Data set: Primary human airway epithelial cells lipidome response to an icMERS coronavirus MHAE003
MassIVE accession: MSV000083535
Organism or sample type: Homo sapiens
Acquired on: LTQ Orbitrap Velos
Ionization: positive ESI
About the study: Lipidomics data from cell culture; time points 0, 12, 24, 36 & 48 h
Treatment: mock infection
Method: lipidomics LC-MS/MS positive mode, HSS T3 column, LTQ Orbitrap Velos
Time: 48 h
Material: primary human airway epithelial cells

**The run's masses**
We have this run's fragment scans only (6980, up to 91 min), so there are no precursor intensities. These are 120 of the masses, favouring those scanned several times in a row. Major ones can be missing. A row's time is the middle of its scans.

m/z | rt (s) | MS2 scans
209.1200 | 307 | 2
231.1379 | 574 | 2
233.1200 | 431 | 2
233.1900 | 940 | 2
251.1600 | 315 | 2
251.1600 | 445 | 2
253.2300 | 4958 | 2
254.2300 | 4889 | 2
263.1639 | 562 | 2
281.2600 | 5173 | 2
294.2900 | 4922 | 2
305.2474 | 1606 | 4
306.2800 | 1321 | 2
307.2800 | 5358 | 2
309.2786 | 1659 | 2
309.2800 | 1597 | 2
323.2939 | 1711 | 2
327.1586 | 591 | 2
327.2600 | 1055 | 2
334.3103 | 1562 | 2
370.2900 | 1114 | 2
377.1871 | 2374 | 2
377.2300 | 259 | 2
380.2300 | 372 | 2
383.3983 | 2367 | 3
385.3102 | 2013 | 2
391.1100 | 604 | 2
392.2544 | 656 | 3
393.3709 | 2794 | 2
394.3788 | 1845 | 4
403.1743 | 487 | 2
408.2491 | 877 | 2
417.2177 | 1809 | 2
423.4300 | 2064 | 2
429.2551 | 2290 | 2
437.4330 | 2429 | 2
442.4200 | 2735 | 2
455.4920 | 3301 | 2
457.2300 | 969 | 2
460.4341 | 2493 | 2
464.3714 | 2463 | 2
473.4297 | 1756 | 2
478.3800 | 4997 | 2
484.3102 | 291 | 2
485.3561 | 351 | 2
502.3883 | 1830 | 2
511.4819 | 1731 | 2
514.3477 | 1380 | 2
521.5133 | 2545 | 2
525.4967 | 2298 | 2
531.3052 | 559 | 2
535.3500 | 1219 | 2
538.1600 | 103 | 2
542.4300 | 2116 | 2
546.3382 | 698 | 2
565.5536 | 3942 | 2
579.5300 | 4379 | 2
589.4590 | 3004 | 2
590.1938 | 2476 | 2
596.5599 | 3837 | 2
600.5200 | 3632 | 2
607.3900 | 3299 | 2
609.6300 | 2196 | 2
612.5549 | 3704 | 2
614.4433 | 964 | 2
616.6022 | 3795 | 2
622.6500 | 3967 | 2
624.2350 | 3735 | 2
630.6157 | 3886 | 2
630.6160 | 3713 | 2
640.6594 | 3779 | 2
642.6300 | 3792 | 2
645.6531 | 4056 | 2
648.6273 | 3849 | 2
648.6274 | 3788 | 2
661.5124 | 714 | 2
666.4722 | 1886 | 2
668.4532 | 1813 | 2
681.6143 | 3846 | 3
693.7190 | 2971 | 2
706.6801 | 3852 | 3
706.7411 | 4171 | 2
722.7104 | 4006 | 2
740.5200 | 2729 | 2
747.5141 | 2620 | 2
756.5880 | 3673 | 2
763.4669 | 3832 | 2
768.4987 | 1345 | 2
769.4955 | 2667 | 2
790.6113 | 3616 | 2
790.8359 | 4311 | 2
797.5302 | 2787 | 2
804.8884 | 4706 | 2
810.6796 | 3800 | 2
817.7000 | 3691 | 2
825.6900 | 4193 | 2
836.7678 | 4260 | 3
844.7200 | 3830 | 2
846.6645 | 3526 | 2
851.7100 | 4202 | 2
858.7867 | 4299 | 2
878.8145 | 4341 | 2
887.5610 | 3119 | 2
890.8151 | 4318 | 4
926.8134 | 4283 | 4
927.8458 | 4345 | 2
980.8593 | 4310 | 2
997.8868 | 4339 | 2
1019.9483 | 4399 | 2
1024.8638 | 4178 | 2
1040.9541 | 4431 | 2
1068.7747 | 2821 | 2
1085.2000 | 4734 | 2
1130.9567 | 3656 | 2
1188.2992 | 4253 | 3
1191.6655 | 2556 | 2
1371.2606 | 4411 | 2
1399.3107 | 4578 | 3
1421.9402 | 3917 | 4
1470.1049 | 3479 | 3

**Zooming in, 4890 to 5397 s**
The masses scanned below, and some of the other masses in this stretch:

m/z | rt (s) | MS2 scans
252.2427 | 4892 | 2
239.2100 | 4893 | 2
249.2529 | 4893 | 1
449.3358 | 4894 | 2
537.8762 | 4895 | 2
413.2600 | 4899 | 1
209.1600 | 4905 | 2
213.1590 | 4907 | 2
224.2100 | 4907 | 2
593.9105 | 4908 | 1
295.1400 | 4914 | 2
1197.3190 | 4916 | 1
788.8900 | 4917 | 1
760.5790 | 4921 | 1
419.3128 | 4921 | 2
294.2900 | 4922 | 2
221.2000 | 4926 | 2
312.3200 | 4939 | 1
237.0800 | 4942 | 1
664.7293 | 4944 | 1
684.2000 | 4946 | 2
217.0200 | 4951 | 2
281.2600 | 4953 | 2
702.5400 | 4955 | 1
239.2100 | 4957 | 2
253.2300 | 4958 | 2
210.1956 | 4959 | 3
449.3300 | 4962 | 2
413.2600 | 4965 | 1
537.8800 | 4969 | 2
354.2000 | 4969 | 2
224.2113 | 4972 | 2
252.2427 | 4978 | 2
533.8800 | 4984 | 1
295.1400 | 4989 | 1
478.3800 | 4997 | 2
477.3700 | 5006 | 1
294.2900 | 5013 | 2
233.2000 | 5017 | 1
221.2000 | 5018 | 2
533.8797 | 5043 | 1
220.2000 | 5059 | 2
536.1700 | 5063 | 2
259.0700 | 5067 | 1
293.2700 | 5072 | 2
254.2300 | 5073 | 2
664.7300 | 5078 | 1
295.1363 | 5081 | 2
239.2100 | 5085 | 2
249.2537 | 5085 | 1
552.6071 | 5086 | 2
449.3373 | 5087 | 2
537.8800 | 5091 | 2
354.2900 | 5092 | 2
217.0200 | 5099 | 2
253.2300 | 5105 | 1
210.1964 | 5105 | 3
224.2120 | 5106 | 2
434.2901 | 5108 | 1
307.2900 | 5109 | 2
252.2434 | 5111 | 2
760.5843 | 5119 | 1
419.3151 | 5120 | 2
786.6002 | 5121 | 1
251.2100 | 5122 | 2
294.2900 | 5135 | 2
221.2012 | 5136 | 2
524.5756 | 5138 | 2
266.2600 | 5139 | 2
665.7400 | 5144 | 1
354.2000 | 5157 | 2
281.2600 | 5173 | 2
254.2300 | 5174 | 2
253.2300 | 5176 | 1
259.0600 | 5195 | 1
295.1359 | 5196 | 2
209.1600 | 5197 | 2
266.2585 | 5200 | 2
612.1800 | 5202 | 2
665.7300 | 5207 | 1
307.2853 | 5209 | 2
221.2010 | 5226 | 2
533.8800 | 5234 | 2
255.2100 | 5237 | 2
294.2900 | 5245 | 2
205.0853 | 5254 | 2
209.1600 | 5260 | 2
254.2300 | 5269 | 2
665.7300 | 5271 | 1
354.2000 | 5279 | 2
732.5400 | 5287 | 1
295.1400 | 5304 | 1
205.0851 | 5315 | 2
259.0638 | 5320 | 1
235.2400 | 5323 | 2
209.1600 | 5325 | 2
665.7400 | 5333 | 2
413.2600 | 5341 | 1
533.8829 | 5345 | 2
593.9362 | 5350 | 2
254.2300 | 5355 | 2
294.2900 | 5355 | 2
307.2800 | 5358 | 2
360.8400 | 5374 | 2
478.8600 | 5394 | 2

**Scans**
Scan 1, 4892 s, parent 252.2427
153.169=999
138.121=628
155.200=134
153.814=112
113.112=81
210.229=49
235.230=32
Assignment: Composition C15H30N3+; not identified further. This scan alone may not settle the call. Some main peaks are unassigned, so the spectrum may be mixed.

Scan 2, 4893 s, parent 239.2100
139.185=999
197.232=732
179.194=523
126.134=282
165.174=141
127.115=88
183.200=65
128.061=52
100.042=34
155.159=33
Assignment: Composition C14H27N2O+; not identified further. This scan alone may not settle the call. Some main peaks are unassigned, so the spectrum may be mixed.

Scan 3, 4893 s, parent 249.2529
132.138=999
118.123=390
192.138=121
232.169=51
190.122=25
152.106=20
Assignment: Small ions: 132.138 C7H18NO+, 118.123 C6H16NO+. No formula scored well. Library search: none.

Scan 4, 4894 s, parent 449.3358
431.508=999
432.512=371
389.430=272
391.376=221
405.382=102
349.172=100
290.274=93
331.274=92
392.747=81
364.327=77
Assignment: Ion formula probably C26H45N2O4+. This scan alone may not settle the call. Some main peaks are unassigned, so the spectrum may be mixed.

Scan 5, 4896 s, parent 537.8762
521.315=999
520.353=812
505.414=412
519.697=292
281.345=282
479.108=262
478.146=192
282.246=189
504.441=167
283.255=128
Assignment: Likely inorganic or metal-containing ion. This scan alone may not settle the call.

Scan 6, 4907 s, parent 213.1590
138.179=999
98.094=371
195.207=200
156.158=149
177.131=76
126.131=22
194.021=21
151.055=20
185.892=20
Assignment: Composition C11H21N2O2+; not identified further. This scan alone may not settle the call. Some main peaks are unassigned, so the spectrum may be mixed.

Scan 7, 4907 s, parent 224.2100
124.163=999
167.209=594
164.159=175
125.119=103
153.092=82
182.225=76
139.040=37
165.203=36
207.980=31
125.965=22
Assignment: Composition C13H26N3+; not identified further. This scan alone may not settle the call. Some main peaks are unassigned, so the spectrum may be mixed.

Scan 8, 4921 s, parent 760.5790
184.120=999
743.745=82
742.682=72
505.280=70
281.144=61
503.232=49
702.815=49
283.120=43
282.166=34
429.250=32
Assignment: Ion formula probably C42H83NO8P+. This scan alone may not settle the call. Some main peaks are unassigned, so the spectrum may be mixed.

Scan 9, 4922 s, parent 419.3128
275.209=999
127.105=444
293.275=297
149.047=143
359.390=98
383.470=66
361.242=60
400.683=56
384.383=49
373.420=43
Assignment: Ion formula probably C26H43O4+. This scan alone may not settle the call. Some main peaks are unassigned, so the spectrum may be mixed.

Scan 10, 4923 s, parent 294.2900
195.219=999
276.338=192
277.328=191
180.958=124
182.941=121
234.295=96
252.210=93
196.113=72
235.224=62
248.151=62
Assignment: Composition C18H36N3+; not identified further. This scan alone may not settle the call. Some main peaks are unassigned, so the spectrum may be mixed.

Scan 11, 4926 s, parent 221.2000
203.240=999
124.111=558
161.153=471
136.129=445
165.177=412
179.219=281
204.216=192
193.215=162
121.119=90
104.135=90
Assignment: Ion formula probably C14H25N2+. This ion alone may not settle the call. Some main peaks are unassigned, so the spectrum may be mixed.

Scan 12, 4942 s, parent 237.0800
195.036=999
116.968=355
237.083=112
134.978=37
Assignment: Likely inorganic or metal-containing ion.

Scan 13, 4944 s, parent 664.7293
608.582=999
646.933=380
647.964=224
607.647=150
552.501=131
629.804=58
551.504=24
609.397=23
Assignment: Likely inorganic or metal-containing ion.

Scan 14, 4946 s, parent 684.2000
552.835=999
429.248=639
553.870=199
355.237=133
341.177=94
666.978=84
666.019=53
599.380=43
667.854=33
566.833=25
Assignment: Likely siloxane background ion. This scan alone may not settle the call.

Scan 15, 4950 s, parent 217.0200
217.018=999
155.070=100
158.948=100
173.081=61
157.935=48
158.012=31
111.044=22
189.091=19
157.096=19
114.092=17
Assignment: No formula scored well. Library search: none.

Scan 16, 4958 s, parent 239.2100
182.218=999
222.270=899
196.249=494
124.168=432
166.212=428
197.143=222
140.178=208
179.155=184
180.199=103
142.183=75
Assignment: Composition C14H27N2O+; not identified further. This scan alone may not settle the call. Some main peaks are unassigned, so the spectrum may be mixed.

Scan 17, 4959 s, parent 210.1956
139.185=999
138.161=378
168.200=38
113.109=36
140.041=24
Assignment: Composition C12H24N3+; not identified further. This scan alone may not settle the call. Some main peaks are unassigned, so the spectrum may be mixed.

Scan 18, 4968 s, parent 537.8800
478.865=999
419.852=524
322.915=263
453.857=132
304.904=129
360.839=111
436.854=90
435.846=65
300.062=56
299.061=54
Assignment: Likely inorganic or metal-containing ion.

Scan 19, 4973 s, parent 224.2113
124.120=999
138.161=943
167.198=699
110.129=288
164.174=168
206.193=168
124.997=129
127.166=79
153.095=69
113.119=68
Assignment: Composition C13H26N3+; not identified further. This scan alone may not settle the call. Some main peaks are unassigned, so the spectrum may be mixed.

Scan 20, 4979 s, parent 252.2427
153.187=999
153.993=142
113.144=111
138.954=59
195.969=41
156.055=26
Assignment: Composition C15H30N3+; not identified further. This scan alone may not settle the call. Some main peaks are unassigned, so the spectrum may be mixed.

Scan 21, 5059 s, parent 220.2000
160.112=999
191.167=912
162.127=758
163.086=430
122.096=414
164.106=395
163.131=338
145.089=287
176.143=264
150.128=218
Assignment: No formula scored well. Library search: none.

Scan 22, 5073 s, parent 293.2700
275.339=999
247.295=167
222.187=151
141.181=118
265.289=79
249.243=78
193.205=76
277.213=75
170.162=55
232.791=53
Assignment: Composition C17H33N4+; not identified further. This scan alone may not settle the call. Some main peaks are unassigned, so the spectrum may be mixed.

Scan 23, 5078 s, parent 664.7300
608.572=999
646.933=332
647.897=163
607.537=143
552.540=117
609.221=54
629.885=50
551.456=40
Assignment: Likely inorganic or metal-containing ion.

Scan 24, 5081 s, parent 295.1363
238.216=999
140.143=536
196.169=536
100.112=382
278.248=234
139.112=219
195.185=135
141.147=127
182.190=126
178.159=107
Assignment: Small ions: 100.112 C6H14N+. No formula scored well. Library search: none.

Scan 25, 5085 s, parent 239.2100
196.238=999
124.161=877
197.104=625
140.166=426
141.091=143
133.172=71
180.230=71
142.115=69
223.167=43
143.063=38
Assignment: Composition C14H27N2O+; not identified further. This scan alone may not settle the call. Some main peaks are unassigned, so the spectrum may be mixed.

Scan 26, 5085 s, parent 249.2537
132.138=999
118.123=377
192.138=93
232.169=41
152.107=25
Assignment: Small ions: 132.138 C7H18NO+, 118.123 C6H16NO+. No formula scored well. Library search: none.

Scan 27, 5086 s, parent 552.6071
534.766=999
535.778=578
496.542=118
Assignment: Ion formula probably C37H78NO+.

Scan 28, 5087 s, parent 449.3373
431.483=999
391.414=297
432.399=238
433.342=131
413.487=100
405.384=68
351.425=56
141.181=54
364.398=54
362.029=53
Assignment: Ion formula probably C26H45N2O4+. This scan alone may not settle the call. Some main peaks are unassigned, so the spectrum may be mixed.

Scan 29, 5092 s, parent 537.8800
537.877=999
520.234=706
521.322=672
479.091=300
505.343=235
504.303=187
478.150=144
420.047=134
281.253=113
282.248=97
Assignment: Likely inorganic or metal-containing ion. This scan alone may not settle the call.

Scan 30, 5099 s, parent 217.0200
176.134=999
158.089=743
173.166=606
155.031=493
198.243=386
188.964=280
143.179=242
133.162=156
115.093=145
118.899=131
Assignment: No formula scored well. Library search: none.

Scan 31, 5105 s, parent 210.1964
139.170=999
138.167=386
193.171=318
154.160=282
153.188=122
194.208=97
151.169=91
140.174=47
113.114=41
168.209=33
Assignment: Composition C12H24N3+; not identified further. This scan alone may not settle the call. Some main peaks are unassigned, so the spectrum may be mixed.

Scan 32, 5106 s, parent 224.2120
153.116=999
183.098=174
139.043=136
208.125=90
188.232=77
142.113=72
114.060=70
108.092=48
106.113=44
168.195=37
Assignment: Composition C13H26N3+; not identified further. This scan alone may not settle the call. Some main peaks are unassigned, so the spectrum may be mixed.

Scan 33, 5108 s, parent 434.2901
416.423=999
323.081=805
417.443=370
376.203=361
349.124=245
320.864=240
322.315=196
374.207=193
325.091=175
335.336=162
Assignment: Ion formula probably C25H40NO5+. This scan alone may not settle the call. Some main peaks are unassigned, so the spectrum may be mixed.

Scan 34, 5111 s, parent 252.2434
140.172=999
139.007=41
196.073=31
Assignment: Composition C15H30N3+; not identified further. This scan alone may not settle the call. Some main peaks are unassigned, so the spectrum may be mixed.

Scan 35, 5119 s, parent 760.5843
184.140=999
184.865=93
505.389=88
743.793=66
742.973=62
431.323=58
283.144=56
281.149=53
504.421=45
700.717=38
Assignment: Ion formula probably C42H83NO8P+. Some main peaks are unassigned, so the spectrum may be mixed.

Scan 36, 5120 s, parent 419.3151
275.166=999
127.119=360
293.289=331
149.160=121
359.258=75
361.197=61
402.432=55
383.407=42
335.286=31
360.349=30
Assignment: Ion formula probably C26H43O4+.
Peak assignments: m/z 359.258 C23H35O3+ (C3H8O lost) | m/z 275.166 C17H23O3+

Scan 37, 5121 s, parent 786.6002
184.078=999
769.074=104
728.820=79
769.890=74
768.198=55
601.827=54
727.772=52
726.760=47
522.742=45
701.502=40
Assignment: Ion formula probably C44H85NO8P+. Some main peaks are unassigned, so the spectrum may be mixed.

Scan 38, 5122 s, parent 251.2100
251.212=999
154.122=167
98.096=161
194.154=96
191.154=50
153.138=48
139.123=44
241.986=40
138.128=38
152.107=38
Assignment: Ranked ion formulas (unconfirmed): C15H27N2O+ 0.82. Top candidate: [M+H]+ of C15H26N2O. If C15H27N2O+: assigned product ions: 194.154 C12H20NO+, 191.154 C12H19N2+, 154.122 C9H16NO+, 153.138 C9H17N2+, 152.107 C9H14NO+, 139.123 C8H15N2+, 138.128 C9H16N+, 98.096 C6H12N+. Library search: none.

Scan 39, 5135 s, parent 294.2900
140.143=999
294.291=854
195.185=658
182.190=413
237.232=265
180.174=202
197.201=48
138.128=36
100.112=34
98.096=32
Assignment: C18H36N3+; most likely C18H35N3 as [M+H]+. No structure assigned.
Peak assignments: m/z 294.291 C18H36N3+ (precursor) | m/z 237.232 C15H29N2+ (C3H7N lost) | m/z 197.201 C12H25N2+ (C6H11N lost) | m/z 195.185 C12H23N2+ (C6H13N lost) | m/z 182.190 C12H24N+ | m/z 180.174 C12H22N+ | m/z 140.143 C9H18N+

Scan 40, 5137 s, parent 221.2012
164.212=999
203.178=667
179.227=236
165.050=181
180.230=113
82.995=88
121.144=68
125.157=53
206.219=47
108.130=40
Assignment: Ion formula probably C14H25N2+. This ion alone may not settle the call. Some main peaks are unassigned, so the spectrum may be mixed.

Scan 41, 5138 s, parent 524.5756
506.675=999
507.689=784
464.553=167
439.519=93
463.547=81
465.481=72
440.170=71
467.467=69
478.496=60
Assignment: Ion formula probably C35H74NO+. This scan alone may not settle the call.

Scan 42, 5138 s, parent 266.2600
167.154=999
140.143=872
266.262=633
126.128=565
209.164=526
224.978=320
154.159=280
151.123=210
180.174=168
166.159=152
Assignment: Small ions: 167.154 C10H19N2+, 166.159 C11H20N+, 154.159 C10H20N+, 151.123 C9H15N2+, 140.143 C9H18N+, 126.128 C8H16N+. No formula scored well. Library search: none.

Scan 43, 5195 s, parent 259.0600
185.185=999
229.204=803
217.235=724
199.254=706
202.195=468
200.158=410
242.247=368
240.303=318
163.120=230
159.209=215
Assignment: No formula scored well. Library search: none.

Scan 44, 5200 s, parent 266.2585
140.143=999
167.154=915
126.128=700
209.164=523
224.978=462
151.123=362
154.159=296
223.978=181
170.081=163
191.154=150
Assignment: Small ions: 167.154 C10H19N2+, 154.159 C10H20N+, 151.123 C9H15N2+, 140.143 C9H18N+, 126.128 C8H16N+. Ranked ion formulas (unconfirmed): C16H32N3+ 0.10. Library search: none.

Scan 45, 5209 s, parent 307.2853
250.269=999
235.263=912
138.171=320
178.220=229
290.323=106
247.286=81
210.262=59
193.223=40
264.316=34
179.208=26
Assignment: Composition C18H35N4+; not identified further. This scan alone may not settle the call. Some main peaks are unassigned, so the spectrum may be mixed.

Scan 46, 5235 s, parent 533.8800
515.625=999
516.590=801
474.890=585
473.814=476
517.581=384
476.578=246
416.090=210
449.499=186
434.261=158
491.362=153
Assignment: Likely inorganic or metal-containing ion. This scan alone may not settle the call.

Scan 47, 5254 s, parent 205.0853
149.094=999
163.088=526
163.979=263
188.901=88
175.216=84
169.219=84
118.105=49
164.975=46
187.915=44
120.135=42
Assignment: Ion formula probably C12H13O3+. This scan alone may not settle the call. Some main peaks are unassigned, so the spectrum may be mixed.

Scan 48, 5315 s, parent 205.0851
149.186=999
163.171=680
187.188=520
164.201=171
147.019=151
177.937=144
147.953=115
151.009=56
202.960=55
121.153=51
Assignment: Ion formula probably C12H13O3+. This scan alone may not settle the call. Some main peaks are unassigned, so the spectrum may be mixed.

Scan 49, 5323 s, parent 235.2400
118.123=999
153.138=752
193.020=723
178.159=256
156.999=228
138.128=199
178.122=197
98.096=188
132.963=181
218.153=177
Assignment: The ion at 118.123 would be the monomer if this is a proton-bound dimer. No formula scored well. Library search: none.

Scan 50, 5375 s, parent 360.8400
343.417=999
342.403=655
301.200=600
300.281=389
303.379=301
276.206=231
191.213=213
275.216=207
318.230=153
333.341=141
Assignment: Likely inorganic or metal-containing ion. This scan alone may not settle the call.

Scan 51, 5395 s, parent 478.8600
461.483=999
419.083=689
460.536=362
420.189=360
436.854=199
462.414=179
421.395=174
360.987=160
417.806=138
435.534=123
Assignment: Likely inorganic or metal-containing ion. This scan alone may not settle the call.

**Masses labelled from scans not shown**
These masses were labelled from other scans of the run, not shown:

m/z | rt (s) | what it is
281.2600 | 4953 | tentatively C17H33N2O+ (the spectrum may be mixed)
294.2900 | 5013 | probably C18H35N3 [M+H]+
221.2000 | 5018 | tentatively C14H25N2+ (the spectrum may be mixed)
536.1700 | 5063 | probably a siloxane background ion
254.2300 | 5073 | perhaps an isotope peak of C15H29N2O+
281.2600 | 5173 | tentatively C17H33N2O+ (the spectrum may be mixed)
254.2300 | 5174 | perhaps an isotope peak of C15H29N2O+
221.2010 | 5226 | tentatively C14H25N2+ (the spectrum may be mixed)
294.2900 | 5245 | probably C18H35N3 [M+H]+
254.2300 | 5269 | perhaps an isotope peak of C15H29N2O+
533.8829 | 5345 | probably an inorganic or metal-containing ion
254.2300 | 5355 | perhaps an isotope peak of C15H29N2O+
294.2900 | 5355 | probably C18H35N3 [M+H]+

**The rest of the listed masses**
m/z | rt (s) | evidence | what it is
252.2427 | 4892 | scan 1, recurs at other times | probably C15H30N3+ (the spectrum may be mixed) (perhaps background, or a peak's tail)
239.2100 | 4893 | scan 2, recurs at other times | probably C14H27N2O+ (the spectrum may be mixed) (perhaps background, or a peak's tail)
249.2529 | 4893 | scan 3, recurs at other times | no label (perhaps background, or a peak's tail)
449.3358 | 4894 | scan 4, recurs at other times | tentatively C26H45N2O4+ (the spectrum may be mixed) (perhaps background, or a peak's tail)
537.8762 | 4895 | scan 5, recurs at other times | probably an inorganic or metal-containing ion (perhaps background, or a peak's tail)
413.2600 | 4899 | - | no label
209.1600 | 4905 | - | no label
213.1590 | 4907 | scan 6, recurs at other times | probably C11H21N2O2+ (the spectrum may be mixed) (perhaps background, or a peak's tail)
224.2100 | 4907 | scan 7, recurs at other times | probably C13H26N3+ (the spectrum may be mixed) (perhaps background, or a peak's tail)
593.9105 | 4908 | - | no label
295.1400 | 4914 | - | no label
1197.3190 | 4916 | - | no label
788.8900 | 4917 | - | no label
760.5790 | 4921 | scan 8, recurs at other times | tentatively C42H83NO8P+ (the spectrum may be mixed) (perhaps background, or a peak's tail)
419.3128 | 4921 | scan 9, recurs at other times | tentatively C26H43O4+ (the spectrum may be mixed) (perhaps background, or a peak's tail)
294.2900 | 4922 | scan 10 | probably C18H36N3+ (the spectrum may be mixed)
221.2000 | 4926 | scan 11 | tentatively C14H25N2+ (the spectrum may be mixed)
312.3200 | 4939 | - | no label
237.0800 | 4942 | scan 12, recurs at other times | probably an inorganic or metal-containing ion (perhaps background, or a peak's tail)
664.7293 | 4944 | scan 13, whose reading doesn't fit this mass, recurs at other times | no label (perhaps background, or a peak's tail)
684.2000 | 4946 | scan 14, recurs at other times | probably a siloxane background ion (perhaps background, or a peak's tail)
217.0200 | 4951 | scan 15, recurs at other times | no label (perhaps background, or a peak's tail)
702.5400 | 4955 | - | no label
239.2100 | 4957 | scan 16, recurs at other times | probably C14H27N2O+ (the spectrum may be mixed) (perhaps background, or a peak's tail)
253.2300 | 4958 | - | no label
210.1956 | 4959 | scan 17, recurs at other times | probably C12H24N3+ (the spectrum may be mixed) (perhaps background, or a peak's tail)
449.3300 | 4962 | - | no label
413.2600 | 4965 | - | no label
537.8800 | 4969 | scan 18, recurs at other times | probably an inorganic or metal-containing ion (perhaps background, or a peak's tail)
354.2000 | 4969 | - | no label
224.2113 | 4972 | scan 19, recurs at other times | probably C13H26N3+ (the spectrum may be mixed) (perhaps background, or a peak's tail)
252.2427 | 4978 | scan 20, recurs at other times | probably C15H30N3+ (the spectrum may be mixed) (perhaps background, or a peak's tail)
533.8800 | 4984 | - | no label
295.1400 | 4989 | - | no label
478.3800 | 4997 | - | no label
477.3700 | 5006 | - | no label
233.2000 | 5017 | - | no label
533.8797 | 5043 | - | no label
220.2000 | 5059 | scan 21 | no label
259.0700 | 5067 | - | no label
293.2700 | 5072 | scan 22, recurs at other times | probably C17H33N4+ (the spectrum may be mixed) (perhaps background, or a peak's tail)
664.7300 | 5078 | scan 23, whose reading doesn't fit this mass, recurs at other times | no label (perhaps background, or a peak's tail)
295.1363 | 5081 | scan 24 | no label
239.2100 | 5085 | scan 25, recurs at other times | probably C14H27N2O+ (the spectrum may be mixed) (perhaps background, or a peak's tail)
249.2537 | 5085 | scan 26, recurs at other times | no label (perhaps background, or a peak's tail)
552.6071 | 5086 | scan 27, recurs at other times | tentatively C37H78NO+ (perhaps background, or a peak's tail)
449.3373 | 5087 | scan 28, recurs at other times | tentatively C26H45N2O4+ (the spectrum may be mixed) (perhaps background, or a peak's tail)
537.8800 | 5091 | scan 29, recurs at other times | probably an inorganic or metal-containing ion (perhaps background, or a peak's tail)
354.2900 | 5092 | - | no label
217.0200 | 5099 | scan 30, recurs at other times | no label (perhaps background, or a peak's tail)
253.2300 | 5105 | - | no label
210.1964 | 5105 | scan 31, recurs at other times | probably C12H24N3+ (the spectrum may be mixed) (perhaps background, or a peak's tail)
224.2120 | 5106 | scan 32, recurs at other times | probably C13H26N3+ (the spectrum may be mixed) (perhaps background, or a peak's tail)
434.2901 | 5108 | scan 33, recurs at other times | tentatively C25H40NO5+ (the spectrum may be mixed) (perhaps background, or a peak's tail)
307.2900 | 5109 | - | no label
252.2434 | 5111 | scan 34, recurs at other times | probably C15H30N3+ (the spectrum may be mixed) (perhaps background, or a peak's tail)
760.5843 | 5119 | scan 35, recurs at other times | tentatively C42H83NO8P+ (the spectrum may be mixed) (perhaps background, or a peak's tail)
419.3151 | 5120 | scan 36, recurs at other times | tentatively C26H43O4+ (perhaps background, or a peak's tail)
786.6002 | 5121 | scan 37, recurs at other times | tentatively C44H85NO8P+ (the spectrum may be mixed) (perhaps background, or a peak's tail)
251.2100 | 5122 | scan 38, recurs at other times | no label (perhaps background, or a peak's tail)
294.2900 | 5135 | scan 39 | probably C18H35N3 [M+H]+
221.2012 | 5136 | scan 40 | tentatively C14H25N2+ (the spectrum may be mixed)
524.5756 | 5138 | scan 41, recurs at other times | tentatively C35H74NO+ (perhaps background, or a peak's tail)
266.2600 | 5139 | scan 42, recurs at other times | no label (perhaps background, or a peak's tail)
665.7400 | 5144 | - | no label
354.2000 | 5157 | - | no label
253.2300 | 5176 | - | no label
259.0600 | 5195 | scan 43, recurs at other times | no label (perhaps background, or a peak's tail)
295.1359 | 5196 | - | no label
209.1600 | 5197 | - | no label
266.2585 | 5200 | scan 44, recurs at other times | no label (perhaps background, or a peak's tail)
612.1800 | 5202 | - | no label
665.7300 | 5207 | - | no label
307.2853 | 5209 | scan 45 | probably C18H35N4+ (the spectrum may be mixed)
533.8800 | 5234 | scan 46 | probably an inorganic or metal-containing ion
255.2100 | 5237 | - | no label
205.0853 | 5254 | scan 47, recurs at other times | tentatively C12H13O3+ (the spectrum may be mixed) (perhaps background, or a peak's tail)
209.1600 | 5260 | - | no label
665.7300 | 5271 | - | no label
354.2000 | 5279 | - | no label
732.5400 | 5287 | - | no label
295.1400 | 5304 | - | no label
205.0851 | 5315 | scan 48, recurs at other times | tentatively C12H13O3+ (the spectrum may be mixed) (perhaps background, or a peak's tail)
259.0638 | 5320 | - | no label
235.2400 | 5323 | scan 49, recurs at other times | no label (perhaps background, or a peak's tail)
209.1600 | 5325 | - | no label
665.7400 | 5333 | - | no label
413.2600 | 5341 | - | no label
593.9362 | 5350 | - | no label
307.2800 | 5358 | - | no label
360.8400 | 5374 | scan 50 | probably an inorganic or metal-containing ion
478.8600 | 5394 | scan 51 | probably an inorganic or metal-containing ion